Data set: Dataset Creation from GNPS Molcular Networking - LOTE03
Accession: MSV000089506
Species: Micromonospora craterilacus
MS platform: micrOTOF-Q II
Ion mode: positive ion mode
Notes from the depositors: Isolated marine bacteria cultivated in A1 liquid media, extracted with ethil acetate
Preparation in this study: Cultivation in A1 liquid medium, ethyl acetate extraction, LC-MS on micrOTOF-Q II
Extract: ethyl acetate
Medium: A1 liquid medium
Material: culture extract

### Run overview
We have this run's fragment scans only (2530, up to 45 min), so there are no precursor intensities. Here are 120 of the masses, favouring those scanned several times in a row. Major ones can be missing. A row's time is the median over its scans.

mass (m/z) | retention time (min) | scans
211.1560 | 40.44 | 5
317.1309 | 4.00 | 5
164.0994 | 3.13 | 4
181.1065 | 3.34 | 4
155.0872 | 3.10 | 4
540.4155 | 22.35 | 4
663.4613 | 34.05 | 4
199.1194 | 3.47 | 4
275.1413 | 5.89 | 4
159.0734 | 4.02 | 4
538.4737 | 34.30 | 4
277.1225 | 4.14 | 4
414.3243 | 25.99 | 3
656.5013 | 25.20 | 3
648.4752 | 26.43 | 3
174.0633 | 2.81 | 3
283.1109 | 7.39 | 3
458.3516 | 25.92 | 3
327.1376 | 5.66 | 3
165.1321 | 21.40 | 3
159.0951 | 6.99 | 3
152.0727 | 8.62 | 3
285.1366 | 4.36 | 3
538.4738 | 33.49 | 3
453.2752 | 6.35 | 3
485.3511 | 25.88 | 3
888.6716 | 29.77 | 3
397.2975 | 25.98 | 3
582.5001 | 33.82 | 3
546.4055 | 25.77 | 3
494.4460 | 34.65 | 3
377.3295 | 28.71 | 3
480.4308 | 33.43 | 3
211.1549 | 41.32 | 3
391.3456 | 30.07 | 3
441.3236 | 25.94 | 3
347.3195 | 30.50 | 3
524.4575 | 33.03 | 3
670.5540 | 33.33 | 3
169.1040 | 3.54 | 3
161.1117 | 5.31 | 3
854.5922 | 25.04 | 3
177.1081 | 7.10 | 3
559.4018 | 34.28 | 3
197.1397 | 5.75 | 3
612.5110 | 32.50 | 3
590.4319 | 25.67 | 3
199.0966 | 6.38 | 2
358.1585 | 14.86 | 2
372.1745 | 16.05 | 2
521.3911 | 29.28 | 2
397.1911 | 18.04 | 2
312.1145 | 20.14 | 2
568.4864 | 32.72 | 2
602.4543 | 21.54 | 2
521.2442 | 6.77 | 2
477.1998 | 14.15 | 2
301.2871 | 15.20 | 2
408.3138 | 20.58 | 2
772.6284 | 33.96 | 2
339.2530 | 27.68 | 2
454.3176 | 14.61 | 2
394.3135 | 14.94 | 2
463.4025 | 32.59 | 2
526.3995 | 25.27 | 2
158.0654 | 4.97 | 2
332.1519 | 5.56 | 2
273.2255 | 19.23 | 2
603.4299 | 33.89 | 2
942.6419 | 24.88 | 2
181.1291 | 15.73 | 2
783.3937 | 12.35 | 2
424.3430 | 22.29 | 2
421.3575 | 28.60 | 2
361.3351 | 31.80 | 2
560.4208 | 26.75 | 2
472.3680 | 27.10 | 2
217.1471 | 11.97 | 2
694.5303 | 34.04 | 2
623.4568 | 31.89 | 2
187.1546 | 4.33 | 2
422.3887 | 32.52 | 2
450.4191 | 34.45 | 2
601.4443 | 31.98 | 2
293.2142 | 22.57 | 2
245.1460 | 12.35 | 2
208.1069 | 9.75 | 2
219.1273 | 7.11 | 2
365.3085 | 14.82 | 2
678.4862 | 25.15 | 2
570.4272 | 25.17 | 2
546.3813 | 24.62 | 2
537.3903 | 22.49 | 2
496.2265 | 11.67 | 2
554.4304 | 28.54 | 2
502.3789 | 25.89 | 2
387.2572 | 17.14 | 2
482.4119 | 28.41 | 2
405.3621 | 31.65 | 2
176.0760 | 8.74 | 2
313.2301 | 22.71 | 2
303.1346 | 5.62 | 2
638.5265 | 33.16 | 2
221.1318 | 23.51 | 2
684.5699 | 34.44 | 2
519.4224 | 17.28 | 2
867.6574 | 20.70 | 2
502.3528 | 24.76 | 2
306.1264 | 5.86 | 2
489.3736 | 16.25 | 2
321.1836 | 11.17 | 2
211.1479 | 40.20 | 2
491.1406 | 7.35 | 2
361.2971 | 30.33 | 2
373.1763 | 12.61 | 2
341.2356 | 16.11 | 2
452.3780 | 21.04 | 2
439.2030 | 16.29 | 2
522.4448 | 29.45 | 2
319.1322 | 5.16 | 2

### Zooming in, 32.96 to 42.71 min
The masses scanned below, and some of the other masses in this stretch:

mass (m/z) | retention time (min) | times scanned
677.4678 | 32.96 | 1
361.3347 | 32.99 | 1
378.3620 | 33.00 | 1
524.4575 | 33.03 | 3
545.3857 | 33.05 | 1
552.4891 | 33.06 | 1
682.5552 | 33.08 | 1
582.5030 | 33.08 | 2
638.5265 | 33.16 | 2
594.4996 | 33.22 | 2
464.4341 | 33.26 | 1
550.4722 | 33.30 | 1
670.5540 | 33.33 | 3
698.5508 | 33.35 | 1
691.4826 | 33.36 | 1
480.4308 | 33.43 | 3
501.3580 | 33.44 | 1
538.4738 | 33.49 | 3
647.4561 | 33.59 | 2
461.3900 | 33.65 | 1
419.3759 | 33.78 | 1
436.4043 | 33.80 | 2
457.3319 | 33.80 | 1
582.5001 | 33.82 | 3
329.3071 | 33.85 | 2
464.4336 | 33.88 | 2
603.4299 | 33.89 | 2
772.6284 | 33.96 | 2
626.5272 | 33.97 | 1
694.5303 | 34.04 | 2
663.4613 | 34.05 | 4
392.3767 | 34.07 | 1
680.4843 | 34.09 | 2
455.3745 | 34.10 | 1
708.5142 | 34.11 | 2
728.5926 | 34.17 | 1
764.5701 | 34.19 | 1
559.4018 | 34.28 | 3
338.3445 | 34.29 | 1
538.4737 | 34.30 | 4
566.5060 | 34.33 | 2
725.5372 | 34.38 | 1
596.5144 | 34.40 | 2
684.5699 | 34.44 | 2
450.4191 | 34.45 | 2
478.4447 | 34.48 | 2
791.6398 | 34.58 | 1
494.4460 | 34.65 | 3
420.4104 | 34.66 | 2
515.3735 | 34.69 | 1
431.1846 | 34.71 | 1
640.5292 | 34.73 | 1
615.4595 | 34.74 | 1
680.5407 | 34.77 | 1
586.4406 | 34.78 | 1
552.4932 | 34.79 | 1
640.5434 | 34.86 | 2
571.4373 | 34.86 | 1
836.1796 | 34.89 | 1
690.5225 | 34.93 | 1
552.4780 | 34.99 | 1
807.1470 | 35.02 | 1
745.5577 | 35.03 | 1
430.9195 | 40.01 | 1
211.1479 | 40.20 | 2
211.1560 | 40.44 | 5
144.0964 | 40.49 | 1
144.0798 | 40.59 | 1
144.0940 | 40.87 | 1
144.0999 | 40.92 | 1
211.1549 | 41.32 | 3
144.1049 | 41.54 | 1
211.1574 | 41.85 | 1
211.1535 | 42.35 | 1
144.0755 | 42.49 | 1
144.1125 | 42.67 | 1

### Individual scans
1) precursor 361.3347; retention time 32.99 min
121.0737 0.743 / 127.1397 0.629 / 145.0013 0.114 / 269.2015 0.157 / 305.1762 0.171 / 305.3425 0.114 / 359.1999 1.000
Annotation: Best ion formula, uncertain: C21H45O4+. This ion alone may not settle the call.

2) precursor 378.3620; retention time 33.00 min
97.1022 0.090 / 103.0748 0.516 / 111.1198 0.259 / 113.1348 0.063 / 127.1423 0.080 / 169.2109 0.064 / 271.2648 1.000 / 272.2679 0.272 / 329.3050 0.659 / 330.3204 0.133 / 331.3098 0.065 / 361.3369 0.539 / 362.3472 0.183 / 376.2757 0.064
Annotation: C21H48NO4+; most likely C21H44O4 as [M+NH4]+. No structure assigned. Much of the strong signal is not assigned to this ion.

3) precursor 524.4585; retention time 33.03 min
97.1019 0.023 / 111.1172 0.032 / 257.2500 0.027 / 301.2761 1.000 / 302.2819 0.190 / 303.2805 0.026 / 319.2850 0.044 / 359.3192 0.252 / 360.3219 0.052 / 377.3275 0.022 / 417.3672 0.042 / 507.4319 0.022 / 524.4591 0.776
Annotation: Best ion formula, uncertain: C28H62NO7+. Much of the strong signal is not assigned to this ion.

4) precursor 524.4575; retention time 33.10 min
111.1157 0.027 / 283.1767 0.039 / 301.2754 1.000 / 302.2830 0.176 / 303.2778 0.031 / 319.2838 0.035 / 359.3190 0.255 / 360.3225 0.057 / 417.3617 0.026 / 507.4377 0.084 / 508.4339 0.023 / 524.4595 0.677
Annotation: Best ion formula, uncertain: C28H62NO7+. Much of the strong signal is not assigned to this ion.

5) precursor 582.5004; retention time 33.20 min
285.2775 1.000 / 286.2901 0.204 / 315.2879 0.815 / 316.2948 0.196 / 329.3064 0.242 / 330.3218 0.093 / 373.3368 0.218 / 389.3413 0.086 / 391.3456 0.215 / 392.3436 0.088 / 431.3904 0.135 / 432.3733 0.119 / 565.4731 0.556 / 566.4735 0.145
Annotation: Candidate ion formulas, none certain: C37H64N3O2+, score 0.19. Precursor loses NH3 to 565.4731.

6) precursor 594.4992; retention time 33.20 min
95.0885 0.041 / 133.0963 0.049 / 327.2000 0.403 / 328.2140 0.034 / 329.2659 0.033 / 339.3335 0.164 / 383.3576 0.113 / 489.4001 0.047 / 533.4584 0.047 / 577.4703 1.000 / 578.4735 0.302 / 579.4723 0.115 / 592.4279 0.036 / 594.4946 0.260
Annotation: [M+NH4]+ of C32H64O8; a weak lead is CCCCCCCCC=CCCCCCCCCOCCOCCOCCOCCOCCOCCOCCO or something close to it.
Peak assignments:
594.4946: C32H68NO8+ (precursor)
577.4703: C32H65O8+
327.2000: C14H31O8+

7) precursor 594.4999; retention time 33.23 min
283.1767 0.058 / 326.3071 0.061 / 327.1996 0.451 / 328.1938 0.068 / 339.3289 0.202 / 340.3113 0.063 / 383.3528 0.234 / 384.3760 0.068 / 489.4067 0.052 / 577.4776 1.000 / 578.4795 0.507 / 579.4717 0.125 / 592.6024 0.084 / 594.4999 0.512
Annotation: Best ion formula, uncertain: C32H68NO8+. This scan alone may not settle the call.

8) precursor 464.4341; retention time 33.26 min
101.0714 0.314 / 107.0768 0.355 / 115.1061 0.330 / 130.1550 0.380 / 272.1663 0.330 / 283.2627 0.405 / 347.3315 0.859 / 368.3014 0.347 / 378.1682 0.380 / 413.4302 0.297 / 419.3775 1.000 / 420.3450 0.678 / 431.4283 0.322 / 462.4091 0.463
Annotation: Precursor loses C2H7N to 419.3775. Small ions: 101.0714 C4H9N2O+.

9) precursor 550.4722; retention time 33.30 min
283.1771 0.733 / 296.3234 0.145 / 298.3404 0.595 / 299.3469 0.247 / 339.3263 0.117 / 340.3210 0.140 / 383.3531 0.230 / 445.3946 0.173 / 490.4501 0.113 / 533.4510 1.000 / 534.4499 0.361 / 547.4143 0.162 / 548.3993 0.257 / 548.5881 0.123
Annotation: Best ion formula, uncertain: C30H64NO7+. This scan alone may not settle the call.

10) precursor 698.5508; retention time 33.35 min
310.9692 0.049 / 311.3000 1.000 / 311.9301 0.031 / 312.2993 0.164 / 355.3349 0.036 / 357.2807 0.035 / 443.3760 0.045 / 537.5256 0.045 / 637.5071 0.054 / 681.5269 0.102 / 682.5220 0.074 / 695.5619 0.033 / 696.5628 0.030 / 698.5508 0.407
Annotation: Best ion formula, uncertain: C36H76NO11+. This scan alone may not settle the call. Much of the strong signal is not assigned to this ion.

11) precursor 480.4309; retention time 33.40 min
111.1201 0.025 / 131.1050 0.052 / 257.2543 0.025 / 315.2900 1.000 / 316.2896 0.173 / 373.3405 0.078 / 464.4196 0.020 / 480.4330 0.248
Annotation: Best ion formula, uncertain: C26H58NO6+. Much of the strong signal is not assigned to this ion.

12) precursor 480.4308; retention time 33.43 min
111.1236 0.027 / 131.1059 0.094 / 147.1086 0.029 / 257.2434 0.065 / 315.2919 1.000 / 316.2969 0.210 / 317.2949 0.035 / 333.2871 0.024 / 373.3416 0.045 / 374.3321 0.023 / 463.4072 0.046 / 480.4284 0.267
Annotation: Best ion formula, uncertain: C26H58NO6+. Much of the strong signal is not assigned to this ion.

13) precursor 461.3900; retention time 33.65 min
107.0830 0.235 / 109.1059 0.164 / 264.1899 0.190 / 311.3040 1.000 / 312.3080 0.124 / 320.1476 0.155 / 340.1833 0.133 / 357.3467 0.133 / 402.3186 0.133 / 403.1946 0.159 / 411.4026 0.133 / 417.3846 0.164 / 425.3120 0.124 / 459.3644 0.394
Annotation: Best ion formula, uncertain: C26H53O6+. This ion alone may not settle the call. Much of the strong signal is not assigned to this ion.

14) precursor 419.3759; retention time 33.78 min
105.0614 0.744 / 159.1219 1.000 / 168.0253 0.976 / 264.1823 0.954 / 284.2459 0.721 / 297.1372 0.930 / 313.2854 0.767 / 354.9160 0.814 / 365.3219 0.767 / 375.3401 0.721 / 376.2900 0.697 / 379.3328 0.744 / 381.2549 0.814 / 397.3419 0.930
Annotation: The ion is C24H51O5+. This ion alone may not settle the call. Much of the strong signal is not assigned to this ion.

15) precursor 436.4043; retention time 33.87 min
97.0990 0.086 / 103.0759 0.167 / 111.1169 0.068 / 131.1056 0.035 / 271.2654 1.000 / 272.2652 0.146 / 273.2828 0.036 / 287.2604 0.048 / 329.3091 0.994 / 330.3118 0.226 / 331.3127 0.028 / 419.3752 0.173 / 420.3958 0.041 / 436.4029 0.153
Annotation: Best ion formula, uncertain: C24H54NO5+. Much of the strong signal is not assigned to this ion.

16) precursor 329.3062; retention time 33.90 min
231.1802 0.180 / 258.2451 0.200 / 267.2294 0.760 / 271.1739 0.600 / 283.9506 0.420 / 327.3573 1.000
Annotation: Best ion formula, uncertain: C20H41O3+.

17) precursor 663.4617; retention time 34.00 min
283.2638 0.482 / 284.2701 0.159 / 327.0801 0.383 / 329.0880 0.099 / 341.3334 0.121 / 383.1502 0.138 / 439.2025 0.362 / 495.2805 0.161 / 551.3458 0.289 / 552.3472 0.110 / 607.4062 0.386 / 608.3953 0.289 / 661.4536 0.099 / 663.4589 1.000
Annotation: Best ion formula, uncertain: C42H64O4P+. This scan alone may not settle the call.

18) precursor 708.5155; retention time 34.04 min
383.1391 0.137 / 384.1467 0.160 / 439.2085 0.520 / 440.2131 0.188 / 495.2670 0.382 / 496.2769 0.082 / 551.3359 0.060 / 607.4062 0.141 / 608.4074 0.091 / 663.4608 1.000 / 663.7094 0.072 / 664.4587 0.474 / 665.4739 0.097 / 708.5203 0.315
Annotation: Candidate ion formulas, none certain: C37H75NO9P+, score 0.10. Precursor loses C2H7N to 663.4608.

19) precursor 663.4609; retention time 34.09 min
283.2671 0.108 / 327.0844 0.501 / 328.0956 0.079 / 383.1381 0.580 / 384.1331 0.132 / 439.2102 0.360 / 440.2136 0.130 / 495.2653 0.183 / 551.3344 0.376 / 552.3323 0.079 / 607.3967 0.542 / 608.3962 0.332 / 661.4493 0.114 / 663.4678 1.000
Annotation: Precursor loses C4H8 to 607.3967.

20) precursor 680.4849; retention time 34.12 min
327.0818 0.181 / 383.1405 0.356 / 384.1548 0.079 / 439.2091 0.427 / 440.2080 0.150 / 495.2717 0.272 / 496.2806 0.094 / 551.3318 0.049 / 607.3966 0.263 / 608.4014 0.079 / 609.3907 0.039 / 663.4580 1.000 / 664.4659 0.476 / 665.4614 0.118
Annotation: Likely Tris(2,4-di-tert-butylphenyl)phosphate, CC(C)(C)c1ccc(OP(=O)(Oc2ccc(C(C)(C)C)cc2C(C)(C)C)Oc2ccc(C(C)(C)C)cc2C(C)(C)C)c(C(C)(C)C)c1 (C42H63O4P, [M+NH4]+). Class: Organic phosphoric acids and derivatives.
Peak assignments:
663.4580: C42H64O4P+
607.3966: C38H56O4P+
551.3318: C34H48O4P+
495.2717: C30H40O4P+
439.2091: C26H32O4P+
383.1405: C22H24O4P+
Ranked candidates for C42H63O4P [M+NH4]+:
Tris(2,4-di-tert-butylphenyl)phosphate, CC(C)(C)c1ccc(OP(=O)(Oc2ccc(C(C)(C)C)cc2C(C)(C)C)Oc2ccc(C(C)(C)C)cc2C(C)(C)C)c(C(C)(C)C)c1, p=0.81
none of these, p=0.19

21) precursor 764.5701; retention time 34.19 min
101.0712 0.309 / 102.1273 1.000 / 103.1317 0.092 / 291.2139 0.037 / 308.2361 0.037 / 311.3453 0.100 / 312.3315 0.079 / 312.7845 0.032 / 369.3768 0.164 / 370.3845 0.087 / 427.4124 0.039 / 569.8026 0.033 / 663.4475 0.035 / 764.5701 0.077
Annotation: Small ions: 102.1273 C6H16N+, 101.0712 C4H9N2O+.

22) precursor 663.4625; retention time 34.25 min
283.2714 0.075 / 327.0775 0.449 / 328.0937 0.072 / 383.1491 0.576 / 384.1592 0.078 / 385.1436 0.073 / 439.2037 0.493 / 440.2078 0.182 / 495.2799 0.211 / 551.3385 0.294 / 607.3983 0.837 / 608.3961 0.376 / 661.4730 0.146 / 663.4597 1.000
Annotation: Appears at about the same time as scan 20, and together they fit one molecule, C42H63O4P, as [M+NH4]+ there and [M+H]+ here. So this ion is probably C42H64O4P+.
Peak assignments:
663.4597: C42H64O4P+ (precursor)
607.3983: C38H56O4P+
439.2037: C26H32O4P+
Ranked candidates for C42H63O4P [M+H]+:
Tris(2,4-di-tert-butylphenyl)phosphate, CC(C)(C)c1ccc(OP(=O)(Oc2ccc(C(C)(C)C)cc2C(C)(C)C)Oc2ccc(C(C)(C)C)cc2C(C)(C)C)c(C(C)(C)C)c1, p=0.12
none of these, p=0.88

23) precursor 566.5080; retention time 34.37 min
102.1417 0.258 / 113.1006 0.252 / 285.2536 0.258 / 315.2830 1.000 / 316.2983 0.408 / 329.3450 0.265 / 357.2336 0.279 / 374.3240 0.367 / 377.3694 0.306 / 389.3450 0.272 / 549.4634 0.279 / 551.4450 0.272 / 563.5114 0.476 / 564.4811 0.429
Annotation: No confident match or formula.

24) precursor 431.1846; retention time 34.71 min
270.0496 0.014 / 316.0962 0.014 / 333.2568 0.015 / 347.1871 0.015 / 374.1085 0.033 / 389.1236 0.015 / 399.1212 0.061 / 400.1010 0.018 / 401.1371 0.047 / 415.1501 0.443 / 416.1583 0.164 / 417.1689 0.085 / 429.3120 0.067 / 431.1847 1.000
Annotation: Best ion formula, uncertain: C26H27N2O2S+. This scan alone may not settle the call.
Peak assignments:
415.1501: C25H23N2O2S+
401.1371: C24H21N2O2S+
Ranked candidates for C26H26N2O2S [M+H]+:
CC(C)(C)c1ccc2oc(-c3ccc(-c4nc5cc(C(C)(C)C)ccc5o4)s3)nc2c1, p=0.31
CC1(C)CCN2CCC(C)(C)c3c2c1cc1cc(-c2nc4ccccc4s2)c(=O)oc31, p=0.03
none of these, p=0.66

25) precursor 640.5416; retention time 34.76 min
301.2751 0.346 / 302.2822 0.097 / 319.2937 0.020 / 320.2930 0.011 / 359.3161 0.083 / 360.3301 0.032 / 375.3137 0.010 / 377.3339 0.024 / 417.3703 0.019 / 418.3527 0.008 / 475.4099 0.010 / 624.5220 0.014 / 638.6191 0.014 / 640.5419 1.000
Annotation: Best ion formula, uncertain: C34H74NO9+.
Peak assignments:
640.5419: C34H74NO9+ (precursor)
301.2751: C18H37O3+

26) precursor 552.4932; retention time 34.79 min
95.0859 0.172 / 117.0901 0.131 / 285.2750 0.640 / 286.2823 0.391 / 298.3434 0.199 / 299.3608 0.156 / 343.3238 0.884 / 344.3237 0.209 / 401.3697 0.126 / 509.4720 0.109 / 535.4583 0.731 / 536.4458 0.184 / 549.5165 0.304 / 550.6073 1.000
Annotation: No annotation.

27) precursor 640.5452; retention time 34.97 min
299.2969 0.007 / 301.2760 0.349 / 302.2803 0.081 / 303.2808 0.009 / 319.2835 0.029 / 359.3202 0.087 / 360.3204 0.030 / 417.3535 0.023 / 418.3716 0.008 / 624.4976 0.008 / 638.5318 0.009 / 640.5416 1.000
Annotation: Best ion formula, uncertain: C34H74NO9+.
Peak assignments:
640.5416: C34H74NO9+ (precursor)
319.2835: C18H39O4+
301.2760: C18H37O3+

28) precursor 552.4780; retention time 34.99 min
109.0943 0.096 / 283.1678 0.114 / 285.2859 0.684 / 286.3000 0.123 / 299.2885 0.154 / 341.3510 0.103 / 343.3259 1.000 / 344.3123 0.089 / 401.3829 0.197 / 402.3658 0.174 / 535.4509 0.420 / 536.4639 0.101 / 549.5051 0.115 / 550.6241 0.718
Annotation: Precursor loses NH3 to 535.4509.

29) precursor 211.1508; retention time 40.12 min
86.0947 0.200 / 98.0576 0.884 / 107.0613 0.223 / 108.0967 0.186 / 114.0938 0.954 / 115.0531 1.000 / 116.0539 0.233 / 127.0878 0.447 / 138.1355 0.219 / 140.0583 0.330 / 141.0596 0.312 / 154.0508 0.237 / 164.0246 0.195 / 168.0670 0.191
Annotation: Small ions: 86.0947 C5H12N+. Often a marker: 86.0947 (leucine or isoleucine immonium); isomers are possible.

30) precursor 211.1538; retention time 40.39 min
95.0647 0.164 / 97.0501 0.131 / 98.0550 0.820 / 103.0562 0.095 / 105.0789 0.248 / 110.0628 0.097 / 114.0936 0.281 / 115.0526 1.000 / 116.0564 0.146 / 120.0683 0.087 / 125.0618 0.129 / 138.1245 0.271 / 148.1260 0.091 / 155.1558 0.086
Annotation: Unassigned.

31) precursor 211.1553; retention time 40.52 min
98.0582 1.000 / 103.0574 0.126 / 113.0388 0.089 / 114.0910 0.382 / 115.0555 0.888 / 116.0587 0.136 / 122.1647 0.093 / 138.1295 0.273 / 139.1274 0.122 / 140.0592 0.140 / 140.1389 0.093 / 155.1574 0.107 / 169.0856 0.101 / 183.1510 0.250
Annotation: Candidate ion formulas, none certain: C10H19N4O+, score 0.12. Small ions: 138.1295 C9H16N+.

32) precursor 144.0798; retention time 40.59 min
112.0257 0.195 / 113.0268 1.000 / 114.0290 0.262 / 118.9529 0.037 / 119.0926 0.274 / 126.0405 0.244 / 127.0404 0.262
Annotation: Candidate ion formulas, none certain: C10H10N+, score 0.71.

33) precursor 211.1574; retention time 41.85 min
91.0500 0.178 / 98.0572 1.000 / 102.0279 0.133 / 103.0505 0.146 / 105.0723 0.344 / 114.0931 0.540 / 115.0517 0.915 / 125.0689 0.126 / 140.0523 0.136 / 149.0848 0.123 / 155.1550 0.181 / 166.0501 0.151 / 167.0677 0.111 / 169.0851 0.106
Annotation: Small ions: 155.1550 C9H19N2+, 114.0931 C6H12NO+.

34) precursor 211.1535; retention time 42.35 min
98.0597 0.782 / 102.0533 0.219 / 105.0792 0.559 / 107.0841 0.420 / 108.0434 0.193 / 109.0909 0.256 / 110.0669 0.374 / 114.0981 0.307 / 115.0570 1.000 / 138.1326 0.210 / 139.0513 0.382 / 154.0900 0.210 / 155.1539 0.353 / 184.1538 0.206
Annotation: Small ions: 155.1539 C9H19N2+.

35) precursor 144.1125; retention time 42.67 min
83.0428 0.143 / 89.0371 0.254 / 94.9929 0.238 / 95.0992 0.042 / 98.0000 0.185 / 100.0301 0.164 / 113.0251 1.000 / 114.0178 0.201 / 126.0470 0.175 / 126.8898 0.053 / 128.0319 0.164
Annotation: Unknown.

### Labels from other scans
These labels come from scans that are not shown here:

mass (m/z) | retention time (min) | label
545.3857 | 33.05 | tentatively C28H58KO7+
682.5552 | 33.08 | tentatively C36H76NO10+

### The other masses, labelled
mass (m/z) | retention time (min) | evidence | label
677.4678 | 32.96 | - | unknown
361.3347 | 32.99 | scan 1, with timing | probably [M+H]+ of the molecule that gives 378.3620 (C21H44O4), in a PEG-type series, so probably a contaminant
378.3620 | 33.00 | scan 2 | probably C21H44O4 [M+NH4]+ (the spectrum may be mixed), in a PEG-type series, so probably a contaminant
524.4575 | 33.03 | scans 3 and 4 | tentatively C28H62NO7+ (the spectrum may be mixed), in a PEG-type series, so probably a contaminant
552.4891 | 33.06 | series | likely an ethoxylated polymer, one of a series with steps of C2H4O
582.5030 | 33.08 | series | likely an ethoxylated polymer, one of a series with steps of C2H4O
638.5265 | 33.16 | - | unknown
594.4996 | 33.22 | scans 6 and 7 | tentatively CCCCCCCCC=CCCCCCCCCOCCOCCOCCOCCOCCOCCOCCO or an isomer, C32H64O8 [M+NH4]+, usually a lab contaminant
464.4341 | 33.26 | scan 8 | unknown
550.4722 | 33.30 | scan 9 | tentatively C30H64NO7+
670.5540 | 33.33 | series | likely an ethoxylated polymer, one of a series with steps of C2H4O
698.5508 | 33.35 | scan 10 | tentatively C36H76NO11+ (the spectrum may be mixed)
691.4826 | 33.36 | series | likely an ethoxylated polymer, one of a series with steps of C2H4O
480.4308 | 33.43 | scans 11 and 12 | tentatively C26H58NO6+ (the spectrum may be mixed), in a PEG-type series, so probably a contaminant
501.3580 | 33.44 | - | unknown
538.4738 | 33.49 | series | likely an ethoxylated polymer, one of a series with steps of C2H4O
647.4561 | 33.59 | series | likely an ethoxylated polymer, one of a series with steps of C2H4O
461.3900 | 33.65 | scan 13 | tentatively C26H53O6+ (the spectrum may be mixed)
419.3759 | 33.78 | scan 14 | probably C24H51O5+ (the spectrum may be mixed)
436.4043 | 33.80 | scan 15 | tentatively C24H54NO5+ (the spectrum may be mixed), in a PEG-type series, so probably a contaminant
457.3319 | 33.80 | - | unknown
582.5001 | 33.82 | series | likely an ethoxylated polymer, one of a series with steps of C2H4O
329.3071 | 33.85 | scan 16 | tentatively C20H41O3+
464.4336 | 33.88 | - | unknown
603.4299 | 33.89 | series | likely an ethoxylated polymer, one of a series with steps of C2H4O
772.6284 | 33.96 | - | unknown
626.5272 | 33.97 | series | likely an ethoxylated polymer, one of a series with steps of C2H4O
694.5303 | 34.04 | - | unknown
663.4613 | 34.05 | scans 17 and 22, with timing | probably [M+H]+ of the molecule that gives 680.4843 (likely Tris(2,4-di-tert-butylphenyl)phosphate), usually a lab contaminant
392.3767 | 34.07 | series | likely an ethoxylated polymer, one of a series with steps of C2H4O
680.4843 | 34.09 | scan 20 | likely Tris(2,4-di-tert-butylphenyl)phosphate, C42H63O4P [M+NH4]+, usually a lab contaminant
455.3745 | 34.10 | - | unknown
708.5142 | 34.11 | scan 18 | unknown
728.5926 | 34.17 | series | likely an ethoxylated polymer, one of a series with steps of C2H4O
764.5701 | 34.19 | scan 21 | unknown
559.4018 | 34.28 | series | likely an ethoxylated polymer, one of a series with steps of C2H4O
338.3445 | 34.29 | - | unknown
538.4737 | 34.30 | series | likely an ethoxylated polymer, one of a series with steps of C2H4O
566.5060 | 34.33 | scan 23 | unknown
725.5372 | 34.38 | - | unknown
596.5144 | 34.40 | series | likely an ethoxylated polymer, one of a series with steps of C2H4O
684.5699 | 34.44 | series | likely an ethoxylated polymer, one of a series with steps of C2H4O
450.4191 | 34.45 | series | likely an ethoxylated polymer, one of a series with steps of C2H4O
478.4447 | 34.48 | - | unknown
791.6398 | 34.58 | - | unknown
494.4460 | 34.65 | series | likely an ethoxylated polymer, one of a series with steps of C2H4O
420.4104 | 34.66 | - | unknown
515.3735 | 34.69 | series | likely an ethoxylated polymer, one of a series with steps of C2H4O
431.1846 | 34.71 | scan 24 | tentatively C26H27N2O2S+
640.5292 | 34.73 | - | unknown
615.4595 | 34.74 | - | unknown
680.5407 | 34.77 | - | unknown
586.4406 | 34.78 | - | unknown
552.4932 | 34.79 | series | likely an ethoxylated polymer, one of a series with steps of C2H4O
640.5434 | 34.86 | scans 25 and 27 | tentatively C34H74NO9+, in a PEG-type series, so probably a contaminant
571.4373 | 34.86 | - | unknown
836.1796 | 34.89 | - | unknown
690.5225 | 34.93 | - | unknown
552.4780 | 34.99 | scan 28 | unknown
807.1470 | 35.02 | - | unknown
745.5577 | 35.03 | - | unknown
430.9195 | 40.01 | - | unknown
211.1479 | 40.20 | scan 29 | unknown
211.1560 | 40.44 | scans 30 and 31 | unknown
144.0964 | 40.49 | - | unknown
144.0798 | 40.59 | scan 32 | unknown
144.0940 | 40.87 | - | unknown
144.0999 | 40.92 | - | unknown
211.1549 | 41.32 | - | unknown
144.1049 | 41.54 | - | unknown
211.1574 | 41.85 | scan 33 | unknown
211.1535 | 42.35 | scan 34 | unknown
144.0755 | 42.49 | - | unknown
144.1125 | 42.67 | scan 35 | unknown

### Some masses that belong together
- At 33.00 min, 2 masses probably come from one molecule, C21H44O4, in a PEG-type series, so probably a contaminant: 378.3620 [M+NH4]+ and 361.3347 [M+H]+.
- At 34.09 min, 2 masses probably come from one molecule, likely Tris(2,4-di-tert-butylphenyl)phosphate (C42H63O4P), usually a lab contaminant: 680.4843 [M+NH4]+ and 663.4613 [M+H]+.